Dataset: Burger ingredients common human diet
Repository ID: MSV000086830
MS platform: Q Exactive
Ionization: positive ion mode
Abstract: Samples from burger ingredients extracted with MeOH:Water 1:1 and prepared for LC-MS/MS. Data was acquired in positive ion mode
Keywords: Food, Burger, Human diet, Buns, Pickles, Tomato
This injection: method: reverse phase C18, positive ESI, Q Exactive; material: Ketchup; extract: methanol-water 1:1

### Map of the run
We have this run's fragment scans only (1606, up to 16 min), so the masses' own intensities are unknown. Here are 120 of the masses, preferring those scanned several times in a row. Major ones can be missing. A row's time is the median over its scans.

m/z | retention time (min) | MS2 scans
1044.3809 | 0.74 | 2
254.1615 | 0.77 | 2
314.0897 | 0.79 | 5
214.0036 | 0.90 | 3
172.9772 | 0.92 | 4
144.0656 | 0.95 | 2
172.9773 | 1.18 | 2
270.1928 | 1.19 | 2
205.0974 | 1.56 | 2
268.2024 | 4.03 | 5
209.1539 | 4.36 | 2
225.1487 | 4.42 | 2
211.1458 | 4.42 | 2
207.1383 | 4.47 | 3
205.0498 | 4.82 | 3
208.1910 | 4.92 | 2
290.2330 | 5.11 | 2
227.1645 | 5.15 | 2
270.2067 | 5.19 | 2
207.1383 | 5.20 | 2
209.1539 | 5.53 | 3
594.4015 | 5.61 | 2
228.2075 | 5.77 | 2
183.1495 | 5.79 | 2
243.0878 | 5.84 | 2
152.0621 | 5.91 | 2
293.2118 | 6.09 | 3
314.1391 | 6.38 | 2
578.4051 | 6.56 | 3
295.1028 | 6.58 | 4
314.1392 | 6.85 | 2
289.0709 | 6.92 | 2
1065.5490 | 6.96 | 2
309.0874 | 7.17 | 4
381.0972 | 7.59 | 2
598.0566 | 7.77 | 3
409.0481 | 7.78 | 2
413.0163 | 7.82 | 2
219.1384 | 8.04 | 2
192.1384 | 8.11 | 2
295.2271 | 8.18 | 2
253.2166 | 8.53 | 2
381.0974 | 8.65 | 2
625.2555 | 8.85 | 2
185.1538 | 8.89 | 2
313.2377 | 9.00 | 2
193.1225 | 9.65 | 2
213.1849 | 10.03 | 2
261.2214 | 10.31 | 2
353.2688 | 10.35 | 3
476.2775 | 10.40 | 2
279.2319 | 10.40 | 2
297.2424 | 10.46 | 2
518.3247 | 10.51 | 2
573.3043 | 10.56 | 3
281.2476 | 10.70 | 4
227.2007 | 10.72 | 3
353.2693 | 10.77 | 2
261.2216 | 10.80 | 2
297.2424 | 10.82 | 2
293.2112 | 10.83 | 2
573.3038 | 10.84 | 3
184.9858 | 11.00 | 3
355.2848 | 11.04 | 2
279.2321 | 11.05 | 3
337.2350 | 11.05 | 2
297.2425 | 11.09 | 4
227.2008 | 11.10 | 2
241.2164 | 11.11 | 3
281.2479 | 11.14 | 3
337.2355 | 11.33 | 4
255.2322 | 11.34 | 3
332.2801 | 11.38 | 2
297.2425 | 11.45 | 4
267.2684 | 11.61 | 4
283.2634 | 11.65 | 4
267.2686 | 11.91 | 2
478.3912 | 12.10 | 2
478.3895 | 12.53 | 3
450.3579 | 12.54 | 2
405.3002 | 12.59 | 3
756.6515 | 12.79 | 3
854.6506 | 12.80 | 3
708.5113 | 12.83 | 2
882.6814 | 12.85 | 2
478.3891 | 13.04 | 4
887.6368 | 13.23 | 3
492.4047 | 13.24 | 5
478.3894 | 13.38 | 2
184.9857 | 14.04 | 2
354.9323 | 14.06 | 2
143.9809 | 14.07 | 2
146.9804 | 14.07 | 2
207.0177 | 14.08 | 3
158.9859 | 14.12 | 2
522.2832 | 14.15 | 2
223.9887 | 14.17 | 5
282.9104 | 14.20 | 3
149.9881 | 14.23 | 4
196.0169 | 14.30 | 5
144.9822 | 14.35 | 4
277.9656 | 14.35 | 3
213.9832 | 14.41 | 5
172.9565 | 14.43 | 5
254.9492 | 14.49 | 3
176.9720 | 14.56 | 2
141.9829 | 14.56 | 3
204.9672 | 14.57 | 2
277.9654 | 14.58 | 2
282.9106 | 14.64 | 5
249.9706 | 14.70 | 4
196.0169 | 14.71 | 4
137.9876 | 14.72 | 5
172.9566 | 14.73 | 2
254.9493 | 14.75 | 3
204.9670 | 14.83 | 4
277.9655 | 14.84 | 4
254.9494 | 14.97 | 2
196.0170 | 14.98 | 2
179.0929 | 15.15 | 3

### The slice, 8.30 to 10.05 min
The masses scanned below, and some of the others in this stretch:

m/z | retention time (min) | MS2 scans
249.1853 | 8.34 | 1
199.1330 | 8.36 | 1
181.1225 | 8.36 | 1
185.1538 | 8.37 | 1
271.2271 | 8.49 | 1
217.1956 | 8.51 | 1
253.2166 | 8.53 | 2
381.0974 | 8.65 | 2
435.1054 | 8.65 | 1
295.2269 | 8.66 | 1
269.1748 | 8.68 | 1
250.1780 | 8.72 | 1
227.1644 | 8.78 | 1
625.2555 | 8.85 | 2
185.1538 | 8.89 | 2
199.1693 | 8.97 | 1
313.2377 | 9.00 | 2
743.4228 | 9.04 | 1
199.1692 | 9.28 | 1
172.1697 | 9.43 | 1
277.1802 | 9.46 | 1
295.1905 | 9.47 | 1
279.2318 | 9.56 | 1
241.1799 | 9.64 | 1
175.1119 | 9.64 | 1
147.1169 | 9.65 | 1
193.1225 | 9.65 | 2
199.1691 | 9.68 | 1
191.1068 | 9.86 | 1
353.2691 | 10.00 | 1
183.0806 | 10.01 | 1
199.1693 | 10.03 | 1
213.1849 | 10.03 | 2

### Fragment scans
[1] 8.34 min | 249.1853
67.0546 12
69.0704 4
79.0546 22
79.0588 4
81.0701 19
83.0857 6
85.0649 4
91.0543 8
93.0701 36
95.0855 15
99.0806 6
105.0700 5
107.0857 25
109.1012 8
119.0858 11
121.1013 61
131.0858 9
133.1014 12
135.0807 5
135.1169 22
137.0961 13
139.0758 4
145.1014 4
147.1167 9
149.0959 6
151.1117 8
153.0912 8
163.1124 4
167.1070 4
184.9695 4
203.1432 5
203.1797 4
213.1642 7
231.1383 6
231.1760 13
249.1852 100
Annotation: The ion is C16H25O2+. Estimated probability 1.00.
Peak assignments: m/z 67.0546 C5H7+ | m/z 69.0704 C5H9+ | m/z 79.0546 C6H7+ | m/z 81.0701 C6H9+ | m/z 83.0857 C6H11+ | m/z 85.0649 C5H9O+ | m/z 91.0543 C7H7+ | m/z 93.0701 C7H9+ | m/z 95.0855 C7H11+ | m/z 99.0806 C6H11O+ | m/z 105.0700 C8H9+ | m/z 107.0857 C8H11+ | m/z 109.1012 C8H13+ | m/z 119.0858 C9H11+ | m/z 121.1013 C9H13+ | m/z 131.0858 C10H11+ | m/z 133.1014 C10H13+ | m/z 135.0807 C9H11O+ | m/z 135.1169 C10H15+ | m/z 137.0961 C9H13O+ | m/z 139.0758 C8H11O2+ | m/z 145.1014 C11H13+ | m/z 147.1167 C11H15+ | m/z 149.0959 C10H13O+ | m/z 151.1117 C10H15O+ loss of C6H10O | m/z 153.0912 C9H13O2+ loss of C7H12 | m/z 163.1124 C11H15O+ loss of C5H10O | m/z 167.1070 C10H15O2+ loss of C6H10 | m/z 203.1432 C14H19O+ loss of C2H6O | m/z 203.1797 C15H23+ loss of CH2O2 | m/z 213.1642 C16H21+ loss of 2 H2O | m/z 249.1852 precursor

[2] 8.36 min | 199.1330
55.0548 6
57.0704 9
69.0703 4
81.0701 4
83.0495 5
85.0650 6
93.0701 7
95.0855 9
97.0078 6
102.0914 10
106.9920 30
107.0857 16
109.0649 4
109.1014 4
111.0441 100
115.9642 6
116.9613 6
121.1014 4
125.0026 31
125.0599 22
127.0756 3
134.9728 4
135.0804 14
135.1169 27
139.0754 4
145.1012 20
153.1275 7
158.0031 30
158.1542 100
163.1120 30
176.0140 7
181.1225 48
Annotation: C11H19O3+; most likely C11H18O3 as [M+H]+. No structure assigned. Estimated probability 0.92.
Peak assignments: m/z 55.0548 C4H7+ | m/z 57.0704 C4H9+ | m/z 83.0495 C5H7O+ | m/z 85.0650 C5H9O+ | m/z 93.0701 C7H9+ | m/z 95.0855 C7H11+ | m/z 107.0857 C8H11+ loss of C3H8O3 | m/z 111.0441 C6H7O2+ loss of C5H12O | m/z 125.0599 C7H9O2+ loss of C4H10O | m/z 135.0804 C9H11O+ | m/z 135.1169 C10H15+ loss of CH2O2 + H2O | m/z 145.1012 C11H13+ loss of 3 H2O | m/z 153.1275 C10H17O+ loss of CH2O2 | m/z 163.1120 C11H15O+ loss of 2 H2O | m/z 181.1225 C11H17O2+ loss of H2O

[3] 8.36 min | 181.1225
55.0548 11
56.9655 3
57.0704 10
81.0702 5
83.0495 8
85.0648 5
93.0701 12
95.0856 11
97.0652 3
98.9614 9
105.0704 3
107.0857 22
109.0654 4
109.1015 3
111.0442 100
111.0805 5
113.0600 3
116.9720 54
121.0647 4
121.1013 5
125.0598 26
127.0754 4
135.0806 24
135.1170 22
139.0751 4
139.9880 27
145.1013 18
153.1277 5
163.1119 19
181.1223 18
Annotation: Comes out with scan 2, and together they fit one molecule, C11H18O3, as [M+H]+ there and [M+H-H2O]+ here. That would make the ion C11H17O2+.
Peak assignments: m/z 55.0548 C4H7+ | m/z 57.0704 C4H9+ | m/z 81.0702 C6H9+ | m/z 83.0495 C5H7O+ loss of C6H10O | m/z 85.0648 C5H9O+ loss of C6H8O | m/z 93.0701 C7H9+ loss of C4H8O2 | m/z 95.0856 C7H11+ loss of C4H6O2 | m/z 107.0857 C8H11+ loss of C3H6O2 | m/z 111.0442 C6H7O2+ loss of C5H10 | m/z 111.0805 C7H11O+ loss of C4H6O | m/z 121.1013 C9H13+ loss of C2H4O2 | m/z 125.0598 C7H9O2+ loss of C4H8 | m/z 135.0806 C9H11O+ loss of C2H6O | m/z 135.1170 C10H15+ loss of CH2O2 | m/z 139.0751 C8H11O2+ loss of C3H6 | m/z 145.1013 C11H13+ loss of 2 H2O | m/z 153.1277 C10H17O+ loss of CO | m/z 163.1119 C11H15O+ loss of H2O | m/z 181.1223 precursor

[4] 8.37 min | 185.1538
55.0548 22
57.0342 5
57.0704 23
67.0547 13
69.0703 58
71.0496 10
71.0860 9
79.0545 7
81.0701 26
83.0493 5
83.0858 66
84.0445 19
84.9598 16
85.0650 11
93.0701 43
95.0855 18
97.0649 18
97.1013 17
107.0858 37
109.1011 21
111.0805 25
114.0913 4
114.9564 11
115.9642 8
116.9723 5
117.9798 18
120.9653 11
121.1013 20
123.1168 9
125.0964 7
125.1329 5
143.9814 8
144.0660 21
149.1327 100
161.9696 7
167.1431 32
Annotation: [M+H]+ of C11H20O2; probably delta-Undecalactone, CCCCCCC1CCCC(=O)O1 or a near isomer. Estimated probability 0.78.
Possible structures (probability): delta-Undecalactone, CCCCCCC1CCCC(=O)O1 as [M+H]+ (31%) | 11-hydroxyundecanoic acid, O=C(O)CCCCCCCCCCO as [M+H-H2O]+ (6%) | CCCCCCC1(C)CCC(=O)O1 as [M+H]+ (4%) | other (59%)
Peak assignments: m/z 55.0548 C4H7+ | m/z 57.0342 C3H5O+ | m/z 57.0704 C4H9+ | m/z 67.0547 C5H7+ | m/z 69.0703 C5H9+ | m/z 71.0496 C4H7O+ | m/z 71.0860 C5H11+ | m/z 79.0545 C6H7+ | m/z 81.0701 C6H9+ | m/z 83.0493 C5H7O+ | m/z 83.0858 C6H11+ | m/z 85.0650 C5H9O+ | m/z 93.0701 C7H9+ | m/z 95.0855 C7H11+ loss of C4H10O2 | m/z 97.0649 C6H9O+ loss of C5H12O | m/z 97.1013 C7H13+ loss of C4H8O2 | m/z 107.0858 C8H11+ | m/z 109.1011 C8H13+ loss of C3H8O2 | m/z 111.0805 C7H11O+ loss of C4H10O | m/z 121.1013 C9H13+ | m/z 123.1168 C9H15+ loss of C2H6O2 | m/z 125.0964 C8H13O+ loss of C3H8O | m/z 125.1329 C9H17+ loss of C2H4O2 | m/z 149.1327 C11H17+ loss of 2 H2O | m/z 167.1431 C11H19O+ loss of H2O

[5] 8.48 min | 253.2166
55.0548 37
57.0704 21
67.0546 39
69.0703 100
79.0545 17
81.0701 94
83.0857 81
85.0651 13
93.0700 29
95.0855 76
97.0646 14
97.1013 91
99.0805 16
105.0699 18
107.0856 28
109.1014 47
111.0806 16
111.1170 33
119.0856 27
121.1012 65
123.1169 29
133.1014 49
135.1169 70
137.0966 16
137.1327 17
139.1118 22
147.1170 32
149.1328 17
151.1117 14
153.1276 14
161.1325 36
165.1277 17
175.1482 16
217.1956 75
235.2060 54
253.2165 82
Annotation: The ion is C16H29O2+. Estimated probability 1.00.
Peak assignments: m/z 55.0548 C4H7+ | m/z 57.0704 C4H9+ | m/z 67.0546 C5H7+ | m/z 69.0703 C5H9+ | m/z 79.0545 C6H7+ | m/z 81.0701 C6H9+ | m/z 83.0857 C6H11+ | m/z 85.0651 C5H9O+ | m/z 93.0700 C7H9+ | m/z 95.0855 C7H11+ | m/z 97.0646 C6H9O+ | m/z 97.1013 C7H13+ | m/z 99.0805 C6H11O+ | m/z 105.0699 C8H9+ | m/z 107.0856 C8H11+ | m/z 109.1014 C8H13+ | m/z 111.0806 C7H11O+ | m/z 111.1170 C8H15+ | m/z 119.0856 C9H11+ | m/z 121.1012 C9H13+ | m/z 123.1169 C9H15+ | m/z 133.1014 C10H13+ | m/z 135.1169 C10H15+ | m/z 137.0966 C9H13O+ | m/z 137.1327 C10H17+ | m/z 139.1118 C9H15O+ | m/z 149.1328 C11H17+ | m/z 151.1117 C10H15O+ | m/z 153.1276 C10H17O+ | m/z 165.1277 C11H17O+ loss of C5H12O | m/z 175.1482 C13H19+ | m/z 217.1956 C16H25+ loss of 2 H2O | m/z 235.2060 C16H27O+ loss of H2O | m/z 253.2165 precursor

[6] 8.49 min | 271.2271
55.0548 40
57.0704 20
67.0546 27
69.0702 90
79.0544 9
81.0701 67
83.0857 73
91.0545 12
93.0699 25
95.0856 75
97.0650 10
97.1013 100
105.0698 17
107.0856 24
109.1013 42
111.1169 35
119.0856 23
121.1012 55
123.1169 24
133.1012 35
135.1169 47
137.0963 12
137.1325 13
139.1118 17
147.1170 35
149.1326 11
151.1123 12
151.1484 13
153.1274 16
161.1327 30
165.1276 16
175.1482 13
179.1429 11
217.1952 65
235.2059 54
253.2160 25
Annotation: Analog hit: 16-hydroxypalmitic acid | O=C(O)CCCCCCCCCCCCCCCO | [M+H]+ | delta -2.0157 | -H2. Formula C16H30O3, [M+H]+. Likely change: two fewer hydrogens (one more ring or double bond). The scaffold is a hypothesis.
Peak assignments: m/z 55.0548 C4H7+ | m/z 57.0704 C4H9+ | m/z 67.0546 C5H7+ | m/z 69.0702 C5H9+ | m/z 79.0544 C6H7+ | m/z 81.0701 C6H9+ | m/z 83.0857 C6H11+ | m/z 91.0545 C7H7+ | m/z 93.0699 C7H9+ | m/z 95.0856 C7H11+ | m/z 97.0650 C6H9O+ | m/z 97.1013 C7H13+ | m/z 105.0698 C8H9+ | m/z 107.0856 C8H11+ | m/z 109.1013 C8H13+ | m/z 111.1169 C8H15+ | m/z 119.0856 C9H11+ | m/z 121.1012 C9H13+ | m/z 123.1169 C9H15+ | m/z 133.1012 C10H13+ | m/z 135.1169 C10H15+ | m/z 137.0963 C9H13O+ | m/z 137.1325 C10H17+ | m/z 139.1118 C9H15O+ | m/z 147.1170 C11H15+ | m/z 149.1326 C11H17+ | m/z 153.1274 C10H17O+ | m/z 175.1482 C13H19+ | m/z 217.1952 C16H25+ loss of 3 H2O | m/z 235.2059 C16H27O+ loss of 2 H2O | m/z 253.2160 C16H29O2+ loss of H2O

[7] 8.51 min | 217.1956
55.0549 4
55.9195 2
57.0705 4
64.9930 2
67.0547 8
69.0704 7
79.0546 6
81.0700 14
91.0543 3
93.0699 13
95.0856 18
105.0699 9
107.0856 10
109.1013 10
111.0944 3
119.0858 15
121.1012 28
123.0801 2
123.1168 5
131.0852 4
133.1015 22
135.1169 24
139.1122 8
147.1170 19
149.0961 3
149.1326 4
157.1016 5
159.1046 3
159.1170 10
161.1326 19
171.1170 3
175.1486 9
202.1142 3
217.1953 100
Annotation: The ion is C16H25+. Estimated probability 1.00.
Peak assignments: m/z 55.0549 C4H7+ | m/z 57.0705 C4H9+ | m/z 67.0547 C5H7+ | m/z 69.0704 C5H9+ | m/z 79.0546 C6H7+ | m/z 81.0700 C6H9+ | m/z 91.0543 C7H7+ | m/z 93.0699 C7H9+ | m/z 95.0856 C7H11+ | m/z 105.0699 C8H9+ | m/z 107.0856 C8H11+ | m/z 109.1013 C8H13+ | m/z 119.0858 C9H11+ loss of C7H14 | m/z 121.1012 C9H13+ loss of C7H12 | m/z 123.1168 C9H15+ loss of C7H10 | m/z 131.0852 C10H11+ loss of C6H14 | m/z 133.1015 C10H13+ loss of C6H12 | m/z 135.1169 C10H15+ loss of C6H10 | m/z 147.1170 C11H15+ loss of C5H10 | m/z 149.1326 C11H17+ loss of C5H8 | m/z 159.1170 C12H15+ loss of C4H10 | m/z 161.1326 C12H17+ loss of C4H8 | m/z 175.1486 C13H19+ loss of C3H6 | m/z 217.1953 precursor

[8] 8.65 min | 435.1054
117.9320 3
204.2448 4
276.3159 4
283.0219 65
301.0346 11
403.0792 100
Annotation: Tentative composition C22H20NaO8+. Estimated probability 0.78.
Peak assignments: m/z 283.0219 C13H8NaO6+ | m/z 301.0346 C15H9O7+ | m/z 403.0792 C21H16NaO7+ loss of CH4O

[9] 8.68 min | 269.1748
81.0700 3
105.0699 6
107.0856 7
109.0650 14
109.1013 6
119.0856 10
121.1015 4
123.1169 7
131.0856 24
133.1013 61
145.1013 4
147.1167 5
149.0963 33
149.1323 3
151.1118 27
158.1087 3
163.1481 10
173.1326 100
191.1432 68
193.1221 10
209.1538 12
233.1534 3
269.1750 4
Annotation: The ion is C15H25O4+. Estimated probability 0.99.
Peak assignments: m/z 105.0699 C8H9+ | m/z 107.0856 C8H11+ | m/z 109.0650 C7H9O+ | m/z 109.1013 C8H13+ | m/z 119.0856 C9H11+ | m/z 123.1169 C9H15+ | m/z 131.0856 C10H11+ | m/z 133.1013 C10H13+ | m/z 147.1167 C11H15+ | m/z 149.0963 C10H13O+ | m/z 151.1118 C10H15O+ | m/z 163.1481 C12H19+ | m/z 173.1326 C13H17+ | m/z 191.1432 C13H19O+ loss of C2H6O3 | m/z 193.1221 C12H17O2+ loss of C3H8O2 | m/z 209.1538 C13H21O2+ loss of C2H4O2 | m/z 269.1750 precursor

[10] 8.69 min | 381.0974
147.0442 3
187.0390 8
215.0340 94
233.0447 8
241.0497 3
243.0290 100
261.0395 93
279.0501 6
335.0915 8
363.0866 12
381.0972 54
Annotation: The ion is C21H17O7+. Estimated probability 1.00.
Peak assignments: m/z 187.0390 C11H7O3+ | m/z 215.0340 C12H7O4+ | m/z 233.0447 C12H9O5+ | m/z 243.0290 C13H7O5+ | m/z 261.0395 C13H9O6+ | m/z 279.0501 C13H11O7+ | m/z 335.0915 C20H15O5+ loss of CH2O2 | m/z 363.0866 C21H15O6+ loss of H2O | m/z 381.0972 precursor

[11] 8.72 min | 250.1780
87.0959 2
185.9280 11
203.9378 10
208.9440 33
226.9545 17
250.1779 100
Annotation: Likely inorganic or metal-containing ion. Estimated probability 0.80.

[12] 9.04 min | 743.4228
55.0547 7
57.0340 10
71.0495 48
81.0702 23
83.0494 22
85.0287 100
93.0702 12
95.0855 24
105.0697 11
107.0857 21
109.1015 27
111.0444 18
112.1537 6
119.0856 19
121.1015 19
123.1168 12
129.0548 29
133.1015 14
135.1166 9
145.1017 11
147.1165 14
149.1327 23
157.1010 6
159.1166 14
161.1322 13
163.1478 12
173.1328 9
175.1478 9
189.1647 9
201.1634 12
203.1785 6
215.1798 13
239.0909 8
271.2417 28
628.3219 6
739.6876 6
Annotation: C38H63O14+; most likely C38H62O14 as [M+H]+. No structure assigned. Estimated probability 0.79.
Peak assignments: m/z 55.0547 C4H7+ | m/z 57.0340 C3H5O+ | m/z 71.0495 C4H7O+ | m/z 81.0702 C6H9+ | m/z 83.0494 C5H7O+ | m/z 85.0287 C4H5O2+ | m/z 93.0702 C7H9+ | m/z 95.0855 C7H11+ | m/z 105.0697 C8H9+ | m/z 107.0857 C8H11+ | m/z 109.1015 C8H13+ | m/z 111.0444 C6H7O2+ | m/z 119.0856 C9H11+ | m/z 121.1015 C9H13+ | m/z 123.1168 C9H15+ | m/z 129.0548 C6H9O3+ | m/z 133.1015 C10H13+ | m/z 135.1166 C10H15+ | m/z 145.1017 C11H13+ | m/z 147.1165 C11H15+ | m/z 149.1327 C11H17+ | m/z 157.1010 C12H13+ | m/z 159.1166 C12H15+ | m/z 161.1322 C12H17+ | m/z 163.1478 C12H19+ | m/z 173.1328 C13H17+ | m/z 175.1478 C13H19+ | m/z 189.1647 C14H21+ | m/z 201.1634 C15H21+ | m/z 215.1798 C16H23+ | m/z 239.0909 C12H15O5+ | m/z 271.2417 C20H31+

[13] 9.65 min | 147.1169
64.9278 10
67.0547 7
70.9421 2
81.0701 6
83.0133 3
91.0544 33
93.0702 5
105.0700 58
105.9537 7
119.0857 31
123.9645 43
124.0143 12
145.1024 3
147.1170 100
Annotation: Tentative composition C11H15+. Estimated probability 0.89.
Peak assignments: m/z 67.0547 C5H7+ loss of C6H8 | m/z 81.0701 C6H9+ loss of C5H6 | m/z 91.0544 C7H7+ loss of C4H8 | m/z 93.0702 C7H9+ loss of C4H6 | m/z 105.0700 C8H9+ loss of C3H6 | m/z 119.0857 C9H11+ loss of C2H4 | m/z 147.1170 precursor

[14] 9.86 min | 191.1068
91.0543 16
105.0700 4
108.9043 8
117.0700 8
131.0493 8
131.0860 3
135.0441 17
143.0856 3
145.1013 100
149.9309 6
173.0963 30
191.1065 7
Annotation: Likely Butylphthalide, CCCCC1OC(=O)c2ccccc21 (C12H14O2, [M+H]+). Estimated probability 0.73.
Possible structures for C12H14O2 [M+H]+ (probability): Butylphthalide, CCCCC1OC(=O)c2ccccc21 (73%) | other (27%)
Peak assignments: m/z 91.0543 C7H7+ benzyl/tropylium | m/z 117.0700 C9H9+ loss of C3H6O2 | m/z 131.0493 C9H7O+ loss of C3H8O | m/z 135.0441 C8H7O2+ from *C1OC(=O)c2ccccc21 | m/z 145.1013 C11H13+ loss of CH2O2 | m/z 173.0963 C12H13O+ loss of H2O | m/z 191.1065 precursor

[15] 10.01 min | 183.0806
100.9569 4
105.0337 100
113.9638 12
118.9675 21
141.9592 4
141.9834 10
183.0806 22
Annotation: Likely Benzophenone, O=C(c1ccccc1)c1ccccc1 (C13H10O, [M+H]+). A better scan would help confirm this. Estimated probability 0.79.
Possible structures for C13H10O [M+H]+ (probability): Benzophenone, O=C(c1ccccc1)c1ccccc1 (79%) | 1-phenylhepta-3,5-diyn-1-one, CC#CC#CCC(=O)c1ccccc1 (3%) | other (18%)
Peak assignments: m/z 105.0337 C7H5O+ benzoyl | m/z 183.0806 precursor

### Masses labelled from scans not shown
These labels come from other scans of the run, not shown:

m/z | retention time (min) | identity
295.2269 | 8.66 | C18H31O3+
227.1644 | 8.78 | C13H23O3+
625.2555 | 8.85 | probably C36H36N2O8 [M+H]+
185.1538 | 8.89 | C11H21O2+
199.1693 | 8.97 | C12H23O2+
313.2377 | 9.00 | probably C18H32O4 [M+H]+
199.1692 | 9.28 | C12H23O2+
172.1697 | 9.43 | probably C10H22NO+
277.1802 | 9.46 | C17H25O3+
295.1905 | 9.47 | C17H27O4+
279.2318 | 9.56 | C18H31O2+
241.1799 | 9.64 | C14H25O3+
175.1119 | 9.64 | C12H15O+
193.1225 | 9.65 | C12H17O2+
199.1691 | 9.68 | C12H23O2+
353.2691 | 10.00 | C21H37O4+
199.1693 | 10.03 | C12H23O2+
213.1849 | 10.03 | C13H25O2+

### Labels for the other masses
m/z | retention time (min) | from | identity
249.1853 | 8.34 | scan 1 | C16H25O2+
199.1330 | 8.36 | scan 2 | probably C11H18O3 [M+H]+
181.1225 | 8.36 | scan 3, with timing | probably [M+H-H2O]+ of the molecule that gives 199.1330 (C11H18O3)
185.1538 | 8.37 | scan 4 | likely delta-Undecalactone or an isomer, C11H20O2 [M+H]+
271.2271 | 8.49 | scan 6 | probably C16H30O3 [M+H]+
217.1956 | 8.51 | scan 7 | C16H25+
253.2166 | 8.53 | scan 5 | C16H29O2+
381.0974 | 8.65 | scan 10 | C21H17O7+
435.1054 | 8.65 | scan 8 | tentatively C22H20NaO8+
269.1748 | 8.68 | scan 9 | C15H25O4+
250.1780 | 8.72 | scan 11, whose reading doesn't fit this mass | unknown
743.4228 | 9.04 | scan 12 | probably C38H62O14 [M+H]+
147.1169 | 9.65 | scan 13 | tentatively C11H15+
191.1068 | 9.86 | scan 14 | likely Butylphthalide, C12H14O2 [M+H]+
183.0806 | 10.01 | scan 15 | likely Benzophenone, C13H10O [M+H]+, usually a lab contaminant

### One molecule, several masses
- At 8.36 min, 2 masses probably come from one molecule, C11H18O3: 199.1330 [M+H]+ and 181.1225 [M+H-H2O]+.